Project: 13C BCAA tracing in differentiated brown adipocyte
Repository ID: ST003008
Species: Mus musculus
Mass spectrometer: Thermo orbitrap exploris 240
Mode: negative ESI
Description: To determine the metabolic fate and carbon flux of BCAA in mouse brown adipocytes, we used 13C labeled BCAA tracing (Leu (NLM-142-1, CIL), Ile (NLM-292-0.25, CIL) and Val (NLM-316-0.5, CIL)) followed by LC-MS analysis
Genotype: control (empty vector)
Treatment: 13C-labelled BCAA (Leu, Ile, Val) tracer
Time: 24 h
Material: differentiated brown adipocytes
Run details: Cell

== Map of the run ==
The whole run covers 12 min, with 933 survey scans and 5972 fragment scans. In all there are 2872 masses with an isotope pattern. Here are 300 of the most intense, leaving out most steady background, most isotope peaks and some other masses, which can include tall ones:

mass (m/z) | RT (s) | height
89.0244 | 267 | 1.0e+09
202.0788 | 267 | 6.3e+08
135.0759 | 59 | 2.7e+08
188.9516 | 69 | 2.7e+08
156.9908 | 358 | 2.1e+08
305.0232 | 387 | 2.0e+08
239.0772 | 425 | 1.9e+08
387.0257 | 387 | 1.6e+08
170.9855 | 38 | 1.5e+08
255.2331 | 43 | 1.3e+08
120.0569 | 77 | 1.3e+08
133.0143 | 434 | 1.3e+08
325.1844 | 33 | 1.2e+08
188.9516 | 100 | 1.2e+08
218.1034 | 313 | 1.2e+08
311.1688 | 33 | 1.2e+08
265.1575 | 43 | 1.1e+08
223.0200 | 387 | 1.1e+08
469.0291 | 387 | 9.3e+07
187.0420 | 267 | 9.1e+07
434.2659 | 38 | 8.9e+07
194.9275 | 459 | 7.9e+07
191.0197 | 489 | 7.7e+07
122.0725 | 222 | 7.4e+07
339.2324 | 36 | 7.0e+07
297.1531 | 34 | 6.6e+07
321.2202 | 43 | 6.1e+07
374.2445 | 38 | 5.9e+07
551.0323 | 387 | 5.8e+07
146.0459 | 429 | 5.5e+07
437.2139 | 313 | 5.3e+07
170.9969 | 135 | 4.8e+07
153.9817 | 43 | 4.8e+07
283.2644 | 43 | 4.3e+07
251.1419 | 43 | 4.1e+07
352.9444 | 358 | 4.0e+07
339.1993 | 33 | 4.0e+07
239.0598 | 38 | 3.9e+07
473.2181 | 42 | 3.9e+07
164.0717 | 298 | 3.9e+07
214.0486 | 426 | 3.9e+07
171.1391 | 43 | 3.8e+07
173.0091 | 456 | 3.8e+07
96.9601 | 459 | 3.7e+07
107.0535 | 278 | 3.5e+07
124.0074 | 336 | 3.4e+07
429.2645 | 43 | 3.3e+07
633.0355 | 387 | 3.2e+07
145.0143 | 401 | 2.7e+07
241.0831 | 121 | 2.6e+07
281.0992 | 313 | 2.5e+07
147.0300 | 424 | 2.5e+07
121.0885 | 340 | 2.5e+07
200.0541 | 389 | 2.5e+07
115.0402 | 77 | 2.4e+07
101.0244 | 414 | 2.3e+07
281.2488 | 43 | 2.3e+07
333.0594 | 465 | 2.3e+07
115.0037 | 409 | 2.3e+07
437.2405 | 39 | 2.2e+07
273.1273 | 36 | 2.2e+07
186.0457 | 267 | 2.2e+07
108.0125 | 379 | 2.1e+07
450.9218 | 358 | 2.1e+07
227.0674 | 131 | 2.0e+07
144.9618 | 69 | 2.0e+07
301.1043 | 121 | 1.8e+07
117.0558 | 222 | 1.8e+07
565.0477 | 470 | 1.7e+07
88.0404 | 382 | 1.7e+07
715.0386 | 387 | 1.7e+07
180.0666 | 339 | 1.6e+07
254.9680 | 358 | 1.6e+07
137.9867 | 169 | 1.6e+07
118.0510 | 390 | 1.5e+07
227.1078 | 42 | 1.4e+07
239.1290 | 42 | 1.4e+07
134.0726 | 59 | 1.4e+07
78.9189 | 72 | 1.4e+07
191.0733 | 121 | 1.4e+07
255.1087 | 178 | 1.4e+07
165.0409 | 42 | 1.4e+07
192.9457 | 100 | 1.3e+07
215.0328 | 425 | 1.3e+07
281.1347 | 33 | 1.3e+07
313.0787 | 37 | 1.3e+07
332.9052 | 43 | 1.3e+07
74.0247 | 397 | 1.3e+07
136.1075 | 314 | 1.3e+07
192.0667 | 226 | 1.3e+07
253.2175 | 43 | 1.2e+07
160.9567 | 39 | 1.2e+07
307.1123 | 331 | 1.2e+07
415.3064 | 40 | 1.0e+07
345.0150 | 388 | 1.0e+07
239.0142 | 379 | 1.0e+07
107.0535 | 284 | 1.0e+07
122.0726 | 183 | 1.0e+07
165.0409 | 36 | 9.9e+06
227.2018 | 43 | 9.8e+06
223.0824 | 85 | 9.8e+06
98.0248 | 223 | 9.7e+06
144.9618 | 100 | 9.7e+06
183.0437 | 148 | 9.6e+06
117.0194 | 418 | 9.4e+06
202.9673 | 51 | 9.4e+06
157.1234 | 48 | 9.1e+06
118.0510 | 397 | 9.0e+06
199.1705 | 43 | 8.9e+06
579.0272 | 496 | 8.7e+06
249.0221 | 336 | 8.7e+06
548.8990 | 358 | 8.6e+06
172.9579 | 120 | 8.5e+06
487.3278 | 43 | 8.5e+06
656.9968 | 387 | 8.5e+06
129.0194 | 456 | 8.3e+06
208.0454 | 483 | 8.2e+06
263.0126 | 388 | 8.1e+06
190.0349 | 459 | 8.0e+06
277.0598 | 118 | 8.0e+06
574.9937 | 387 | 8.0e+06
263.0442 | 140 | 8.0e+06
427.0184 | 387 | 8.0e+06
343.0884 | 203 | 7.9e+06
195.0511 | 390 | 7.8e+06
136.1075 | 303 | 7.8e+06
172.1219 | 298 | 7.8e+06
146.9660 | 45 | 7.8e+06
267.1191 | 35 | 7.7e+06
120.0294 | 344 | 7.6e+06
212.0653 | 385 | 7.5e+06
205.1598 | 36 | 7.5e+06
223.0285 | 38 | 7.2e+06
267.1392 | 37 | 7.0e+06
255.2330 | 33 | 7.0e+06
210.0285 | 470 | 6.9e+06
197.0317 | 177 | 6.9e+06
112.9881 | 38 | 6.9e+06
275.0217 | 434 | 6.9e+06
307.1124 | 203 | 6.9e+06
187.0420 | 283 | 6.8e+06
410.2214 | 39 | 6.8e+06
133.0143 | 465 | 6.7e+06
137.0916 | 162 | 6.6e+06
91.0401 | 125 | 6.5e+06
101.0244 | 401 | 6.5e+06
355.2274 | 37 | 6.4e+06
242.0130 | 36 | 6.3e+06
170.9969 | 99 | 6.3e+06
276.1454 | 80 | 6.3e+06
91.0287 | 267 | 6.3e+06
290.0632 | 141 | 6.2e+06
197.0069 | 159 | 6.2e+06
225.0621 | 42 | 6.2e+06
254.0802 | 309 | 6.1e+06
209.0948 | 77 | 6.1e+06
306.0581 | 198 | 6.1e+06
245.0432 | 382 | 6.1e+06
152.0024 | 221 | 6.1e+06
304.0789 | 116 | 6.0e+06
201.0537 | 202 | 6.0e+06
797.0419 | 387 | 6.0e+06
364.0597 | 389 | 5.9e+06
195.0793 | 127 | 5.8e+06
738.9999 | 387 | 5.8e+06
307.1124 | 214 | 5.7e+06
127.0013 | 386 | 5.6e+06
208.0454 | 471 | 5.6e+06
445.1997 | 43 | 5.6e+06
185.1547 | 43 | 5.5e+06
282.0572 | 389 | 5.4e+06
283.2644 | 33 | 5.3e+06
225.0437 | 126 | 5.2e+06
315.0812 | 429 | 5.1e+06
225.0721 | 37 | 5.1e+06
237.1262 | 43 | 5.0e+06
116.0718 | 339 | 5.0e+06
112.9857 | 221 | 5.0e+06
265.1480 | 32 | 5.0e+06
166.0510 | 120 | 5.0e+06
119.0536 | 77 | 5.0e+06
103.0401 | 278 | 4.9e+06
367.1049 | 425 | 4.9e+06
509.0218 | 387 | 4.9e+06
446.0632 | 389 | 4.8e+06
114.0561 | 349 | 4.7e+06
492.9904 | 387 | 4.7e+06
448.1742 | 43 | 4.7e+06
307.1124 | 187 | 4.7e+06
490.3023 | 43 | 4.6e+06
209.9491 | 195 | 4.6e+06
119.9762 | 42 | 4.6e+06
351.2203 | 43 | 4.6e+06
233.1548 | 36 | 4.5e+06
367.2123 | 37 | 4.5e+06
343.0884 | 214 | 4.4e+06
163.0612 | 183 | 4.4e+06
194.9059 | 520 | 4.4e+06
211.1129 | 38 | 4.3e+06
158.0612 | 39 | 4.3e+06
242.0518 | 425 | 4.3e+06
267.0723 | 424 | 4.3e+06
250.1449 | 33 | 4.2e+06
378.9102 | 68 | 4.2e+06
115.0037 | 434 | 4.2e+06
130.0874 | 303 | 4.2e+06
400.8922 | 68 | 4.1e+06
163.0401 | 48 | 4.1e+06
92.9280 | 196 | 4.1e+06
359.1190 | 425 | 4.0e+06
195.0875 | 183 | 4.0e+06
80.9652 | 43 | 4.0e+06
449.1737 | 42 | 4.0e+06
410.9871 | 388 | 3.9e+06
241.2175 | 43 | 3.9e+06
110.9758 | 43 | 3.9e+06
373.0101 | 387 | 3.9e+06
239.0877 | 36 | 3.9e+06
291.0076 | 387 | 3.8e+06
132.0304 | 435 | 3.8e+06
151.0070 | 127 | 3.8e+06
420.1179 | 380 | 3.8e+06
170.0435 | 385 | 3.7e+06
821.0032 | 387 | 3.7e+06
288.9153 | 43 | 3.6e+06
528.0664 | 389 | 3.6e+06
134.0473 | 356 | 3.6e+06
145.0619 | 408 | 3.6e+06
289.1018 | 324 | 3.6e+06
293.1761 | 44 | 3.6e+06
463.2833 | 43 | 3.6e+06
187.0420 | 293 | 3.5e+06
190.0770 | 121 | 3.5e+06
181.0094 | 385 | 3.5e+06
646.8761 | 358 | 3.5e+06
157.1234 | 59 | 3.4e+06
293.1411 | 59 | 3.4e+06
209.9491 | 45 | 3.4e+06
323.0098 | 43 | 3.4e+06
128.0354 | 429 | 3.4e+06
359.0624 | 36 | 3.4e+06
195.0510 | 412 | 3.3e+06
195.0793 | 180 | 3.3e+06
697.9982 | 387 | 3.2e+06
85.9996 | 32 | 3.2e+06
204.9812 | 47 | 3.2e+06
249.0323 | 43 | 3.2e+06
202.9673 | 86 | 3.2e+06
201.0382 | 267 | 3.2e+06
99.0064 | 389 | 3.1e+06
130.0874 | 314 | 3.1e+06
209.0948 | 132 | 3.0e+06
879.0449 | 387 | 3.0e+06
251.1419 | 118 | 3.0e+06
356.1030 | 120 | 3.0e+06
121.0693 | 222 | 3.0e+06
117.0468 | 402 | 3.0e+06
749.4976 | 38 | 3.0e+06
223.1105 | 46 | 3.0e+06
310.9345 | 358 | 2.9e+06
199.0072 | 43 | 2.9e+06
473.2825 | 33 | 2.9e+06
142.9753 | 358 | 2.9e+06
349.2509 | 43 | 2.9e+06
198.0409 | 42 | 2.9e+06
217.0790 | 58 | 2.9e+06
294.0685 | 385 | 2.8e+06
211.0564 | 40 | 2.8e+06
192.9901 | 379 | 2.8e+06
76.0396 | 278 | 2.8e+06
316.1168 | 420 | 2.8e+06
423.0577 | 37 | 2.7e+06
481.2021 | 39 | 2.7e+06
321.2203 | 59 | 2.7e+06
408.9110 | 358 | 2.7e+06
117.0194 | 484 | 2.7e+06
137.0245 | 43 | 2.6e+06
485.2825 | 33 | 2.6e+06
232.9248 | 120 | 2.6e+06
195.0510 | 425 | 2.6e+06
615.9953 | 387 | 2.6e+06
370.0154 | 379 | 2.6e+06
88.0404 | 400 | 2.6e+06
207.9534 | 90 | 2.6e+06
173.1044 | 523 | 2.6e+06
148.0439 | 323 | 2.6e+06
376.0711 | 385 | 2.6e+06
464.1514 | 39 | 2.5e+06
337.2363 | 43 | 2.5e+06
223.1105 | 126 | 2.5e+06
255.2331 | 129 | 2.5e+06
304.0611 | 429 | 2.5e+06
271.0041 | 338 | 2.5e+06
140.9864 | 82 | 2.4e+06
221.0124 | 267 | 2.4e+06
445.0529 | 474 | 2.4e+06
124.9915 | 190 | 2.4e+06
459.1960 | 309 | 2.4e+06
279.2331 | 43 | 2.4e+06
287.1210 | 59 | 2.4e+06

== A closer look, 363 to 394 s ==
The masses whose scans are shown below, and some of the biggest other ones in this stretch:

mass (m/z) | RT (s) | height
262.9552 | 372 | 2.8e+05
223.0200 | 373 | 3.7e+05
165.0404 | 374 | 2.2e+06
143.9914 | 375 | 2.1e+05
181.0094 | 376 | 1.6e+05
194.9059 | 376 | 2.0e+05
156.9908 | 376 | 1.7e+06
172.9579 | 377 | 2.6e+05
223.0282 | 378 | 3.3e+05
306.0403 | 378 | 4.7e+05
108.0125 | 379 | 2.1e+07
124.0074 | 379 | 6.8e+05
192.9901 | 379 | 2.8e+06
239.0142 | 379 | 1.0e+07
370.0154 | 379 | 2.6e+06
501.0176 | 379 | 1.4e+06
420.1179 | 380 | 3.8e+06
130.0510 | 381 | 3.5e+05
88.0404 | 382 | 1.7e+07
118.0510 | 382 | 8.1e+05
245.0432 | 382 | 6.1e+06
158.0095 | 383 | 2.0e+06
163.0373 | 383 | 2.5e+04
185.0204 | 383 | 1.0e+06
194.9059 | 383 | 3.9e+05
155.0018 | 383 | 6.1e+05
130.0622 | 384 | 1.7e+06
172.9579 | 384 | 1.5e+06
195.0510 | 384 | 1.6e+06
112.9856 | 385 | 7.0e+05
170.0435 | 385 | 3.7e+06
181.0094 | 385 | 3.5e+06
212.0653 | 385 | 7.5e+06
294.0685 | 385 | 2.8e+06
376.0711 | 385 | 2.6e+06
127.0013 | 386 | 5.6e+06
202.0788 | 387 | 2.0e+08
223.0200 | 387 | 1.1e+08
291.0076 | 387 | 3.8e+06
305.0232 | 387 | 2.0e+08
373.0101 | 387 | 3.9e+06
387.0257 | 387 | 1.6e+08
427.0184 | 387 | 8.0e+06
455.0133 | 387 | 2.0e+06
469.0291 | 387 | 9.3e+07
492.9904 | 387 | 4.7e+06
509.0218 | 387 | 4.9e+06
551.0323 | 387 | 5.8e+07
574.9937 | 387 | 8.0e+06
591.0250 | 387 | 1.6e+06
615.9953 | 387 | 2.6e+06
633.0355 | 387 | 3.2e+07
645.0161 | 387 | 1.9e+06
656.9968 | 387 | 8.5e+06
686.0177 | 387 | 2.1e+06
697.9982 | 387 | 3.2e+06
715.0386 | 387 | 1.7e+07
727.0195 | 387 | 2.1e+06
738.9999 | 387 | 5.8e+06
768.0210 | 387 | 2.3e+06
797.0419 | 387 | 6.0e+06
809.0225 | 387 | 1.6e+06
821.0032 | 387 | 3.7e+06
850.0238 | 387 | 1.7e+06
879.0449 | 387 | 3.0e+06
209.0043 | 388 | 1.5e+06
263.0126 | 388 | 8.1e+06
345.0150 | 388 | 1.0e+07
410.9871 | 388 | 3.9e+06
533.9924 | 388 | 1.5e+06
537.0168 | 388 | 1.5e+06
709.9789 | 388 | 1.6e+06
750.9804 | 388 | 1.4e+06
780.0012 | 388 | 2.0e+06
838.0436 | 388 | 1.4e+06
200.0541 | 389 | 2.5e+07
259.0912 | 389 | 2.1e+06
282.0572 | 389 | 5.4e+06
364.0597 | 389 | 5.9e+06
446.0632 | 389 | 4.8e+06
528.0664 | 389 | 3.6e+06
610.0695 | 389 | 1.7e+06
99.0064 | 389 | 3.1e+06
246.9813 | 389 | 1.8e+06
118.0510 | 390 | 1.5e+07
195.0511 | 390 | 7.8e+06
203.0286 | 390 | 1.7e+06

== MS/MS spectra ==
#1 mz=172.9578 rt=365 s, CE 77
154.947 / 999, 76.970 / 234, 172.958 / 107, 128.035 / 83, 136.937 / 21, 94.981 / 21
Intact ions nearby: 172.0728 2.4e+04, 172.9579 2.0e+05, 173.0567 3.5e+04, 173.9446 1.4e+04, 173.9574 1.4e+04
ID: Likely inorganic or metal-containing ion. (p = 0.80)

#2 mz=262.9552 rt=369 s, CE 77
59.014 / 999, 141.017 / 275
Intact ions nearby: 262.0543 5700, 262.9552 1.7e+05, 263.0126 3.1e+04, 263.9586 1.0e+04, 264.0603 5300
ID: Reads as salt cluster ion (C4H4O6ClF3Na-). (p = 0.97)

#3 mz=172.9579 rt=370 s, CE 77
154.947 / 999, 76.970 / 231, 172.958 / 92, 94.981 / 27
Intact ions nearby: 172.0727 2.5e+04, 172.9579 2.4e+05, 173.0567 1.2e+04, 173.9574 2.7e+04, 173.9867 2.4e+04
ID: Ranked ion formulas (unconfirmed): C5H2ClN2OS- 0.26. Losses from the precursor: H2O to 154.947.

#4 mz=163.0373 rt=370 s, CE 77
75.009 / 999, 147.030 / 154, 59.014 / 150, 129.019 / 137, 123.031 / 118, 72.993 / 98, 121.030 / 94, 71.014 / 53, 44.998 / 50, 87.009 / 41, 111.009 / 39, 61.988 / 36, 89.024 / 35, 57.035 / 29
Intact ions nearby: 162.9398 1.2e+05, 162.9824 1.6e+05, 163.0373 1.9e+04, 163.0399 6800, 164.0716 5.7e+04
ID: Low-mass fragments fit 75.009 C2H3O3-, 72.993 C2HO3-, 71.014 C3H3O2-, 59.014 C2H3O2-. The spectrum may be mixed.

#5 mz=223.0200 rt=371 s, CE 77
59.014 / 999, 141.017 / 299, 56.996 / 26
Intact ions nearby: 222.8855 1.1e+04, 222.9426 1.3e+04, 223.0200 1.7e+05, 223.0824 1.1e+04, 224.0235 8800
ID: Reads as salt cluster ion (C6H9O6Na2-). This scan alone may not settle the call. (p = 0.95)

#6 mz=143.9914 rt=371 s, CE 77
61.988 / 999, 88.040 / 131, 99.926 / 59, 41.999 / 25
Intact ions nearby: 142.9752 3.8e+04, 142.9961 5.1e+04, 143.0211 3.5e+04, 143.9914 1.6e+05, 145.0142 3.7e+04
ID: Reads as salt cluster ion (C2H3NO5Na-). This scan alone may not settle the call. (p = 0.95)

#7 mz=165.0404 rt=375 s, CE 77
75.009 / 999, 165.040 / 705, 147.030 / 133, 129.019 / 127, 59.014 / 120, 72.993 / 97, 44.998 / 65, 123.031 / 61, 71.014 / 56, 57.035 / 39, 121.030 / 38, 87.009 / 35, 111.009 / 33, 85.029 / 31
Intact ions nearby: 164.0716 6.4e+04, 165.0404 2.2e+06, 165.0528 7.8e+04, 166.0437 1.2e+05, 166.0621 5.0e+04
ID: The ion is C5H9O6-. (p = 1.00). Class: Organooxygen compounds.
Peaks:
- m/z 44.998 CHO2-
- m/z 59.014 C2H3O2-
- m/z 71.014 C3H3O2- (loss of C2H6O4)
- m/z 72.993 C2HO3- (loss of C3H8O3)
- m/z 75.009 C2H3O3- (loss of C3H6O3)
- m/z 129.019 C5H5O4- (loss of 2 H2O)
- m/z 147.030 C5H7O5- (loss of H2O)
- m/z 165.040 C5H9O6- (precursor)

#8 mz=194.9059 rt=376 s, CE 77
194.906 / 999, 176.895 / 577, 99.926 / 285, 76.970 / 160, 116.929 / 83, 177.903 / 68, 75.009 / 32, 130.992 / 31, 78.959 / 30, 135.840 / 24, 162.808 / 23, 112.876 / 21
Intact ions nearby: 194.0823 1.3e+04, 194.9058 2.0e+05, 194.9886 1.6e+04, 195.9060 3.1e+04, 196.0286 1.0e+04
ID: Likely inorganic or metal-containing ion. (p = 0.80)

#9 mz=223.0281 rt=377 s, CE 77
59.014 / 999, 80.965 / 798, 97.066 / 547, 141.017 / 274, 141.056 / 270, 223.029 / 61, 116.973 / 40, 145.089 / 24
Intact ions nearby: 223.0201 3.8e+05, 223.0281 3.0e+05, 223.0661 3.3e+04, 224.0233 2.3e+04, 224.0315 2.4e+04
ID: The ion is C7H11O6S-. (p = 0.97).
Peaks:
- m/z 59.014 C2H3O2-
- m/z 80.965 HO3S-
- m/z 97.066 C6H9O-
- m/z 141.056 C7H9O3- (loss of H2O3S)
- m/z 223.029 C7H11O6S- (precursor)

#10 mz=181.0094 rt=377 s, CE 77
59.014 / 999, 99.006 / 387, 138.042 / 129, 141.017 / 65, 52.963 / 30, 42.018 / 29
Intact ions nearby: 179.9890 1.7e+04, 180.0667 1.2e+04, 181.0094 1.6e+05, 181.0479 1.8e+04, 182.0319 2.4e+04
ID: Reads as salt cluster ion (C4H7O5Na2-). (p = 0.97)

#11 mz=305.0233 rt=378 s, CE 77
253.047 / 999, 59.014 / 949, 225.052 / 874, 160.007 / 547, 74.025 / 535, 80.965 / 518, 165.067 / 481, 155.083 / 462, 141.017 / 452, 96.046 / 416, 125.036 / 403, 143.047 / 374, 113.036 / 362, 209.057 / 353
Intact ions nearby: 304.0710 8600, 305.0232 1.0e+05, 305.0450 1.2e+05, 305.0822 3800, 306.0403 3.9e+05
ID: Reads as salt cluster ion (C8H12O8Na3-). This scan alone may not settle the call. (p = 0.95) The spectrum may be mixed.

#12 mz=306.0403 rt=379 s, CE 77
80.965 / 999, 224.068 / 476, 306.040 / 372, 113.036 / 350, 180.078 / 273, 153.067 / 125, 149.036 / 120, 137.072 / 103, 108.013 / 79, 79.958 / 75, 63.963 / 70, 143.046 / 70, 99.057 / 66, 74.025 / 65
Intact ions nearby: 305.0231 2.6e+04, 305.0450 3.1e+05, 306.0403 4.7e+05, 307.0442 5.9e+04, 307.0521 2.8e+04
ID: The ion is C9H12N3O7S-. (p = 0.97). Class: Carboxylic acids and derivatives.
Peaks:
- m/z 74.025 C2H4NO2-
- m/z 80.965 HO3S-
- m/z 99.057 C4H7N2O-
- m/z 108.013 C2H6NO2S-
- m/z 113.036 C4H5N2O2-
- m/z 137.072 C7H9N2O-
- m/z 143.046 C5H7N2O3-
- m/z 149.036 C7H5N2O2-
- m/z 153.067 C7H9N2O2-
- m/z 180.078 C8H10N3O2-
- m/z 224.068 C9H10N3O4- (loss of H2O3S)
- m/z 306.040 C9H12N3O7S- (precursor)

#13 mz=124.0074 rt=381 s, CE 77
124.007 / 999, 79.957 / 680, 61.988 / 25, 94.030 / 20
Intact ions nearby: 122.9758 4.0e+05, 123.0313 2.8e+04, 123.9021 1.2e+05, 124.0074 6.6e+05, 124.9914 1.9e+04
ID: [M-H]- of C2H7NO3S: Taurine, NCCS(=O)(=O)O. (p = 0.97). Class: Organic sulfonic acids and derivatives.
Ranked candidates for C2H7NO3S [M-H]-:
- Taurine, NCCS(=O)(=O)O: 0.97
- other: 0.03

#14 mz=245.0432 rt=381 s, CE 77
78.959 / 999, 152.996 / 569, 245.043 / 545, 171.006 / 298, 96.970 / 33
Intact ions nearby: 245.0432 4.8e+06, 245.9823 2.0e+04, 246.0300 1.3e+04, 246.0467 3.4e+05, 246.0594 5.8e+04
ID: The ion is C6H14O8P-. (p = 1.00).
Peaks:
- m/z 78.959 O3P-
- m/z 152.996 C3H6O5P- (loss of C3H8O3)
- m/z 171.006 C3H8O6P- (loss of C3H6O2)
- m/z 245.043 C6H14O8P- (precursor)

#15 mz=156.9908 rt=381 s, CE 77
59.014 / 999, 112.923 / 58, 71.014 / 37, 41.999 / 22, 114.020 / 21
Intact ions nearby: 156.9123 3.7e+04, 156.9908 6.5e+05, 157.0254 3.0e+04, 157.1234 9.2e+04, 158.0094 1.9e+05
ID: Losses from the precursor: H3PO4 to 59.014. Low-mass fragments fit 59.014 C2H3O2-.

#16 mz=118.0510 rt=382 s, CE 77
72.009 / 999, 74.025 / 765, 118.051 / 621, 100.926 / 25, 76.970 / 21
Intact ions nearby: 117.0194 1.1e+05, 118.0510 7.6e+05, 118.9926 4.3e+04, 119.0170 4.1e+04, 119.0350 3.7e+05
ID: [M-H]- of C4H9NO3, probably threonine, CC(O)C(N)C(=O)O. (p = 0.85).
Peaks:
- m/z 72.009 C2H2NO2- (loss of C2H6O)
- m/z 74.025 C2H4NO2- glycinate
- m/z 118.051 C4H8NO3- (precursor)
Ranked candidates for C4H9NO3 [M-H]-:
- threonine, CC(O)C(N)C(=O)O: 0.85
- 2,3-dihydroxybutanamide, CC(O)C(O)C(N)=O: 0.06
- other: 0.09

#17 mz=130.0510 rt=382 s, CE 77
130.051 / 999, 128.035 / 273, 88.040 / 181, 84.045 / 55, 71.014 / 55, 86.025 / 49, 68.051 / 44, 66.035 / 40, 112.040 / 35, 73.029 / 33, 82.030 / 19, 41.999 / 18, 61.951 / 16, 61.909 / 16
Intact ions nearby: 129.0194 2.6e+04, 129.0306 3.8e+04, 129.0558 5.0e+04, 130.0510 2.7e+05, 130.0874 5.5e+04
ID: Formula C5H9NO3, ion [M-H]-. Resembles 4-hydroxyproline (O=C(O)C1CC(O)CN1) but not peak for peak; possibly an isomer. Class: Organic acids and derivatives > Carboxylic acids and derivatives.
Peaks:
- m/z 66.035 C4H4N- (loss of CH2O2 + H2O)
- m/z 68.051 C4H6N- (loss of CH2O3)
- m/z 71.014 C3H3O2- (loss of C2H5NO)
- m/z 73.029 C3H5O2- (loss of C2H3NO)
- m/z 82.030 C4H4NO- (loss of CH4O2)
- m/z 84.045 C4H6NO- (loss of CH2O2)
- m/z 86.025 C3H4NO2- (loss of C2H4O)
- m/z 112.040 C5H6NO2- (loss of H2O)
- m/z 130.051 C5H8NO3- (precursor)

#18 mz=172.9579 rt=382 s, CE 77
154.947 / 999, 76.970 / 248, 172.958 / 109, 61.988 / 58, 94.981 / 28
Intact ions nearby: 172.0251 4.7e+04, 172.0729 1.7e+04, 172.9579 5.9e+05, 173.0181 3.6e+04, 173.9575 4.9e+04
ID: Likely inorganic or metal-containing ion. (p = 0.80)

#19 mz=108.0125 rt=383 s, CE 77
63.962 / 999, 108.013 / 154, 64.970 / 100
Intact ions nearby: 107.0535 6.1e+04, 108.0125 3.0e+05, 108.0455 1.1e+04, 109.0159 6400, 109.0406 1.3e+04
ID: [M-H]- of C2H7NO2S; best candidate, uncertain: Hypotaurine, NCCS(=O)O. (p = 0.61).
Peaks:
- m/z 64.970 HO2S- (loss of C2H5N)
- m/z 108.013 C2H6NO2S- (precursor)
Ranked candidates for C2H7NO2S [M-H]-:
- Hypotaurine, NCCS(=O)O: 0.61
- other: 0.39

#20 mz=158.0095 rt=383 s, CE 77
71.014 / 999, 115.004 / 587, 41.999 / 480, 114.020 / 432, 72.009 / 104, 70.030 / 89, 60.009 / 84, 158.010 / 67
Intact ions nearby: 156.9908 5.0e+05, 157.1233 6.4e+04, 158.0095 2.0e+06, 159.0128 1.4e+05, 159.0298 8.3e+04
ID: The ion is C5H4NO5-. (p = 1.00). Class: Carboxylic acids and derivatives.
Peaks:
- m/z 41.999 CNO-
- m/z 60.009 CH2NO2- (loss of C4H2O3)
- m/z 70.030 C3H4NO- (loss of C2O4)
- m/z 71.014 C3H3O2- (loss of C2HNO3)
- m/z 72.009 C2H2NO2- (loss of C3H2O3)
- m/z 114.020 C4H4NO3- (loss of CO2)
- m/z 115.004 C4H3O4- (loss of HNCO)
- m/z 158.010 C5H4NO5- (precursor)

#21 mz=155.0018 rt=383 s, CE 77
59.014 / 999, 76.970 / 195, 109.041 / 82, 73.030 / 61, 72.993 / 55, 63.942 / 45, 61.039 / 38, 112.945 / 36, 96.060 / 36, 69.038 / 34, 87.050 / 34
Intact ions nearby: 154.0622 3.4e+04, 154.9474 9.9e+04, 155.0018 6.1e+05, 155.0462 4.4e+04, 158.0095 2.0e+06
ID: Ranked ion formulas (unconfirmed): C3H7O5S- 0.73. The first would be C3H8O5S as [M-H]-. Assuming C3H7O5S-: fragments: 76.970 CHO2S-, 73.030 C3H5O2-, 72.993 C2HO3-, 59.014 C2H3O2-.

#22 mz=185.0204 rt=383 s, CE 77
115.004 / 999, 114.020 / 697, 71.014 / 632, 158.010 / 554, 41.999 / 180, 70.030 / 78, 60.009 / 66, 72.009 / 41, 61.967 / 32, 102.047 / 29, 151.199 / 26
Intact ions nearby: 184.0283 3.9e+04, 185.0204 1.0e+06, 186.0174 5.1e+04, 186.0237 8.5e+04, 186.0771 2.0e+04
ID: Likely formula C6H6N2O5 ([M-H]-, ion C6H5N2O5-). (p = 0.99).
Peaks:
- m/z 41.999 CNO-
- m/z 60.009 CH2NO2-
- m/z 70.030 C3H4NO-
- m/z 71.014 C3H3O2-
- m/z 72.009 C2H2NO2-
- m/z 114.020 C4H4NO3- (loss of C2HNO2)
- m/z 115.004 C4H3O4- (loss of C2H2N2O)
- m/z 158.010 C5H4NO5- (loss of HCN)
Ranked candidates for C6H6N2O5 [M-H]-:
- N#CC(=O)NC(CC(=O)O)C(=O)O (in silico): 0.20
- [C-]#[N+]C(=O)NC(CC(=O)O)C(=O)O (in silico): 0.03
- other: 0.77

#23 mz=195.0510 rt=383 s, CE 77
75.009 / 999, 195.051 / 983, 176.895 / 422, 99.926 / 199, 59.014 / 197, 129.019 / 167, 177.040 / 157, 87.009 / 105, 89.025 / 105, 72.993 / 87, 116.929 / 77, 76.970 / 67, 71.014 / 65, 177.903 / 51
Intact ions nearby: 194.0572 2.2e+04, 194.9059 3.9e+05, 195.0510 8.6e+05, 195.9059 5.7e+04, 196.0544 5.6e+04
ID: [M-H]- of C6H12O7; probably Gluconic acid, O=C(O)C(O)C(O)C(O)C(O)CO or a near isomer. (p = 0.86). Class: Organooxygen compounds.
Peaks:
- m/z 59.014 C2H3O2-
- m/z 71.014 C3H3O2-
- m/z 72.993 C2HO3-
- m/z 75.009 C2H3O3-
- m/z 87.009 C3H3O3-
- m/z 89.025 C3H5O3-
- m/z 129.019 C5H5O4-
- m/z 177.040 C6H9O6- (loss of H2O)
- m/z 195.051 C6H11O7- (precursor)

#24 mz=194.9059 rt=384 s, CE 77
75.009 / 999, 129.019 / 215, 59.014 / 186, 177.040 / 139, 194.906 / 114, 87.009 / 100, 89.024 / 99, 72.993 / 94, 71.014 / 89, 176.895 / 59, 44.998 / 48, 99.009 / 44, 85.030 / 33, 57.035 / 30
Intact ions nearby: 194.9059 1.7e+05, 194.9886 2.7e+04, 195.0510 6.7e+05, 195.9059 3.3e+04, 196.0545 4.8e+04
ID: Likely inorganic or metal-containing ion. This scan alone may not settle the call. (p = 0.78) The spectrum may be mixed.

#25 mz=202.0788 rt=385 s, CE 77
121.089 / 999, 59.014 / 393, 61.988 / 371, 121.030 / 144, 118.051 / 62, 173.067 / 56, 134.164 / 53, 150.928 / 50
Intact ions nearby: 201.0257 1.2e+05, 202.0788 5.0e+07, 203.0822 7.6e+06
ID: Unknown.

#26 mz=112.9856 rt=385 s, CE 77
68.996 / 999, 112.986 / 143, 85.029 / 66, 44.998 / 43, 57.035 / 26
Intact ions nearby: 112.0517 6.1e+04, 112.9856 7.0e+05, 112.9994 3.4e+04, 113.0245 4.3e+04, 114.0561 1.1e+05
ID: [M-H]- of C2HF3O2, probably Trifluoroacetic acid, O=C(O)C(F)(F)F. (p = 0.82). Class: Carboxylic acids and derivatives.
Peaks:
- m/z 68.996 CF3- (loss of CO2)
- m/z 112.986 C2F3O2- (precursor)
Ranked candidates for C2HF3O2 [M-H]-:
- Trifluoroacetic acid, O=C(O)C(F)(F)F: 0.82
- other: 0.18

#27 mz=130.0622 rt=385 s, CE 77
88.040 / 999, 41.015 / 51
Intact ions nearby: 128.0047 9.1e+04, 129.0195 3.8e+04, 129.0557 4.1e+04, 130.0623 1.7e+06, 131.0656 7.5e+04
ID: Likely formula C4H9N3O2 ([M-H]-, ion C4H8N3O2-). (p = 0.99). Class: Carboxylic acids and derivatives.
Peaks:
- m/z 88.040 C3H6NO2- (loss of CH2N2)
Ranked candidates for C4H9N3O2 [M-H]-:
- Creatine, CN(CC(=O)O)C(=N)N: 0.42
- 2-carbamimidamidopropanoic acid, CC(NC(=N)N)C(=O)O: 0.08
- other: 0.50

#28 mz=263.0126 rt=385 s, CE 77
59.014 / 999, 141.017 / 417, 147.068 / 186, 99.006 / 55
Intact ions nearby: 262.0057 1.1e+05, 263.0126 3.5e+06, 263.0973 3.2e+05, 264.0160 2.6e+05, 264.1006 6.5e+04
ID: Reads as salt cluster ion (C6H10O7Na3-). (p = 0.97)

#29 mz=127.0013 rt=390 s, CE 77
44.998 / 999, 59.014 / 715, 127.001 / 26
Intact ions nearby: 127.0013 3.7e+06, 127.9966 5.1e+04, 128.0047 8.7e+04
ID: Reads as salt cluster ion (C3H4O4Na-). (p = 0.97)

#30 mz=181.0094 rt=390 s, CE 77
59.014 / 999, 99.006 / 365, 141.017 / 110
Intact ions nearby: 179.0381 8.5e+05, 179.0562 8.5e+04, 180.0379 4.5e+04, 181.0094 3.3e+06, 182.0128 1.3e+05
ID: Reads as salt cluster ion (C4H7O5Na2-). (p = 0.97)

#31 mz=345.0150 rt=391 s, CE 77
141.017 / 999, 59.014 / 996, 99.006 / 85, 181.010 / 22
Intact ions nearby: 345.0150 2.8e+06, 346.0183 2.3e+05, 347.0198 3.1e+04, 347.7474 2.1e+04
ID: Reads as salt cluster ion (C8H13O9Na4-). (p = 0.91)

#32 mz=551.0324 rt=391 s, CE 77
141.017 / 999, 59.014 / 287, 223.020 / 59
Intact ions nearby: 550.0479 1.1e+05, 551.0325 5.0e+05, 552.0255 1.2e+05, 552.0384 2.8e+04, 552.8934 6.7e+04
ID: Reads as salt cluster ion (C14H21O14Na6-). (p = 0.94)

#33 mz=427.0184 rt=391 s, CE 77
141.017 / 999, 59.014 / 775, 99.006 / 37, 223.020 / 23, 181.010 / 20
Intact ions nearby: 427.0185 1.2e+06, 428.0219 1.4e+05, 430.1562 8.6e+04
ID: Reads as salt cluster ion (C10H16O11Na5-). (p = 0.88)

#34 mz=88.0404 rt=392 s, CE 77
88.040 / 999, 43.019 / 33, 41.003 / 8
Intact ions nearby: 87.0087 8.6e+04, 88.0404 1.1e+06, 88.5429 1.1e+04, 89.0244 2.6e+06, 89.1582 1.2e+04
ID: [M-H]- of C3H7NO2; best candidate, uncertain: Lactamide, CC(O)C(N)=O. (p = 0.66).
Peaks:
- m/z 41.003 C2HO- (loss of CH5NO)
- m/z 43.019 C2H3O- (loss of CH3NO)
- m/z 88.040 C3H6NO2- (precursor)
Ranked candidates for C3H7NO2 [M-H]-:
- Lactamide, CC(O)C(N)=O: 0.66
- Alanine, CC(N)C(=O)O: 0.04
- other: 0.30

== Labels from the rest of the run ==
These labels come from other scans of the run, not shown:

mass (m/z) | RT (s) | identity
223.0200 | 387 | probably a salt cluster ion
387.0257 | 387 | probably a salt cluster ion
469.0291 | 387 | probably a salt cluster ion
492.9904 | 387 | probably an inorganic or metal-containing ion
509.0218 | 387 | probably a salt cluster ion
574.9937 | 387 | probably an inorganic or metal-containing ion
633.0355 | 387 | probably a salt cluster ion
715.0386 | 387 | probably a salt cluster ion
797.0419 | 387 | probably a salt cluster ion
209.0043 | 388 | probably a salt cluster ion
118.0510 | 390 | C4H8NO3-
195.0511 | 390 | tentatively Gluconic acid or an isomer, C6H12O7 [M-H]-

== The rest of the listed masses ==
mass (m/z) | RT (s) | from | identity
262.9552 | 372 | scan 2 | probably a salt cluster ion
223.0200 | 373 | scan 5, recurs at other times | probably a salt cluster ion (perhaps background, or a peak's tail)
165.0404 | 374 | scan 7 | C5H9O6-
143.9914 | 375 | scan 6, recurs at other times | probably a salt cluster ion (perhaps background, or a peak's tail)
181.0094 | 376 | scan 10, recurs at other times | probably a salt cluster ion (perhaps background, or a peak's tail)
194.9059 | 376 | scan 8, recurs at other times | probably an inorganic or metal-containing ion (perhaps background, or a peak's tail)
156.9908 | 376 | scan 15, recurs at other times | unlabelled (perhaps background, or a peak's tail)
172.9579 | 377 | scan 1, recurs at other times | probably an inorganic or metal-containing ion (perhaps background, or a peak's tail)
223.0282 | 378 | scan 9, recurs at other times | C7H11O6S- (perhaps background, or a peak's tail)
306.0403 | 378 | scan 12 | C9H12N3O7S-
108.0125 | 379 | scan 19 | tentatively Hypotaurine, C2H7NO2S [M-H]-
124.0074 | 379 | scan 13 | Taurine, C2H7NO3S [M-H]-
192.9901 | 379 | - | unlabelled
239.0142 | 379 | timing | probably [2M+Na-2H]- of the molecule that gives 108.0125 (tentatively Hypotaurine)
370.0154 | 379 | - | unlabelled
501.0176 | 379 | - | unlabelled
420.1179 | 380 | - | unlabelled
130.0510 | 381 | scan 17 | tentatively 4-hydroxyproline or an isomer, C5H9NO3 [M-H]-
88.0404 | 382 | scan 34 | tentatively Lactamide, C3H7NO2 [M-H]-
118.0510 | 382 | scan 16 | likely threonine, C4H9NO3 [M-H]-
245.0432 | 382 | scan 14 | C6H14O8P-
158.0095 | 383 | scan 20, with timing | C5H4NO5-, probably an in-source fragment of the molecule that gives 185.0204 (C6H6N2O5)
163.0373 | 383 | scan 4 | unlabelled
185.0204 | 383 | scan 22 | probably C6H6N2O5 [M-H]-
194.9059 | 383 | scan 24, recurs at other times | probably an inorganic or metal-containing ion (perhaps background, or a peak's tail)
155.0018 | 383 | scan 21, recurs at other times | unlabelled (perhaps background, or a peak's tail)
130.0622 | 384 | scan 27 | probably C4H9N3O2 [M-H]-
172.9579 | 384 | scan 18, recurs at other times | probably an inorganic or metal-containing ion (perhaps background, or a peak's tail)
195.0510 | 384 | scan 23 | likely Gluconic acid or an isomer, C6H12O7 [M-H]-
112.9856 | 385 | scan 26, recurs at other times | likely Trifluoroacetic acid, C2HF3O2 [M-H]-, usually a lab contaminant (perhaps background, or a peak's tail)
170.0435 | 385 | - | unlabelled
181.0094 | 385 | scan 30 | probably a salt cluster ion
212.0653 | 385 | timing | probably [M-H+CH3COONa]- of the molecule that gives 130.0622 (C4H9N3O2)
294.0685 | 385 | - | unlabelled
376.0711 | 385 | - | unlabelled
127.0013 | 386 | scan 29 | probably a salt cluster ion
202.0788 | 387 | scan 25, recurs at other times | unlabelled (perhaps background, or a peak's tail)
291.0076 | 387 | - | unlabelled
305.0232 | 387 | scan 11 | probably a salt cluster ion
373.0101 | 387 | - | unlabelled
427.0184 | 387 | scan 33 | probably a salt cluster ion
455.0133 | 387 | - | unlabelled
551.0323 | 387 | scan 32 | probably a salt cluster ion
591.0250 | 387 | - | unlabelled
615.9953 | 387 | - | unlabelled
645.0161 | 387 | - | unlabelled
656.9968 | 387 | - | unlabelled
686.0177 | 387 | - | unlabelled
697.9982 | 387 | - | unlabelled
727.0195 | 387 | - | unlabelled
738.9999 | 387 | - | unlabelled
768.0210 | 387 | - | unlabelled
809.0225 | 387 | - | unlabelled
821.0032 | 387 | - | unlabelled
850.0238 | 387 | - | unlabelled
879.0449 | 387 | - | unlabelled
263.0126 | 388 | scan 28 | probably a salt cluster ion
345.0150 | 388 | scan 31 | probably a salt cluster ion
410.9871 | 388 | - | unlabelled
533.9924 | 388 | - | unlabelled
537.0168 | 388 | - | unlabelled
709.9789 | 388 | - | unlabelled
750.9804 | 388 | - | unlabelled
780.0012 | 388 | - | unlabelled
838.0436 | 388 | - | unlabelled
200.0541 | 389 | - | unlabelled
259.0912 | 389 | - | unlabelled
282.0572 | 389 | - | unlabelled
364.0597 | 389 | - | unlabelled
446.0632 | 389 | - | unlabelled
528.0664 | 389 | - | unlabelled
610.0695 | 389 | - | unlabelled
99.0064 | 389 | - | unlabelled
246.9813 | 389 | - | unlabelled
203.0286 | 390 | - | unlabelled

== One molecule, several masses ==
- At 379 s, 2 masses probably come from one molecule, tentatively Hypotaurine (C2H7NO2S): 108.0125 [M-H]- and 239.0142 [2M+Na-2H]-.
- At 383 s, 2 masses probably come from one molecule, C6H6N2O5: 185.0204 [M-H]- and 158.0095 fragment.
- At 384 s, 2 masses probably come from one molecule, C4H9N3O2: 130.0622 [M-H]- and 212.0653 [M-H+CH3COONa]-.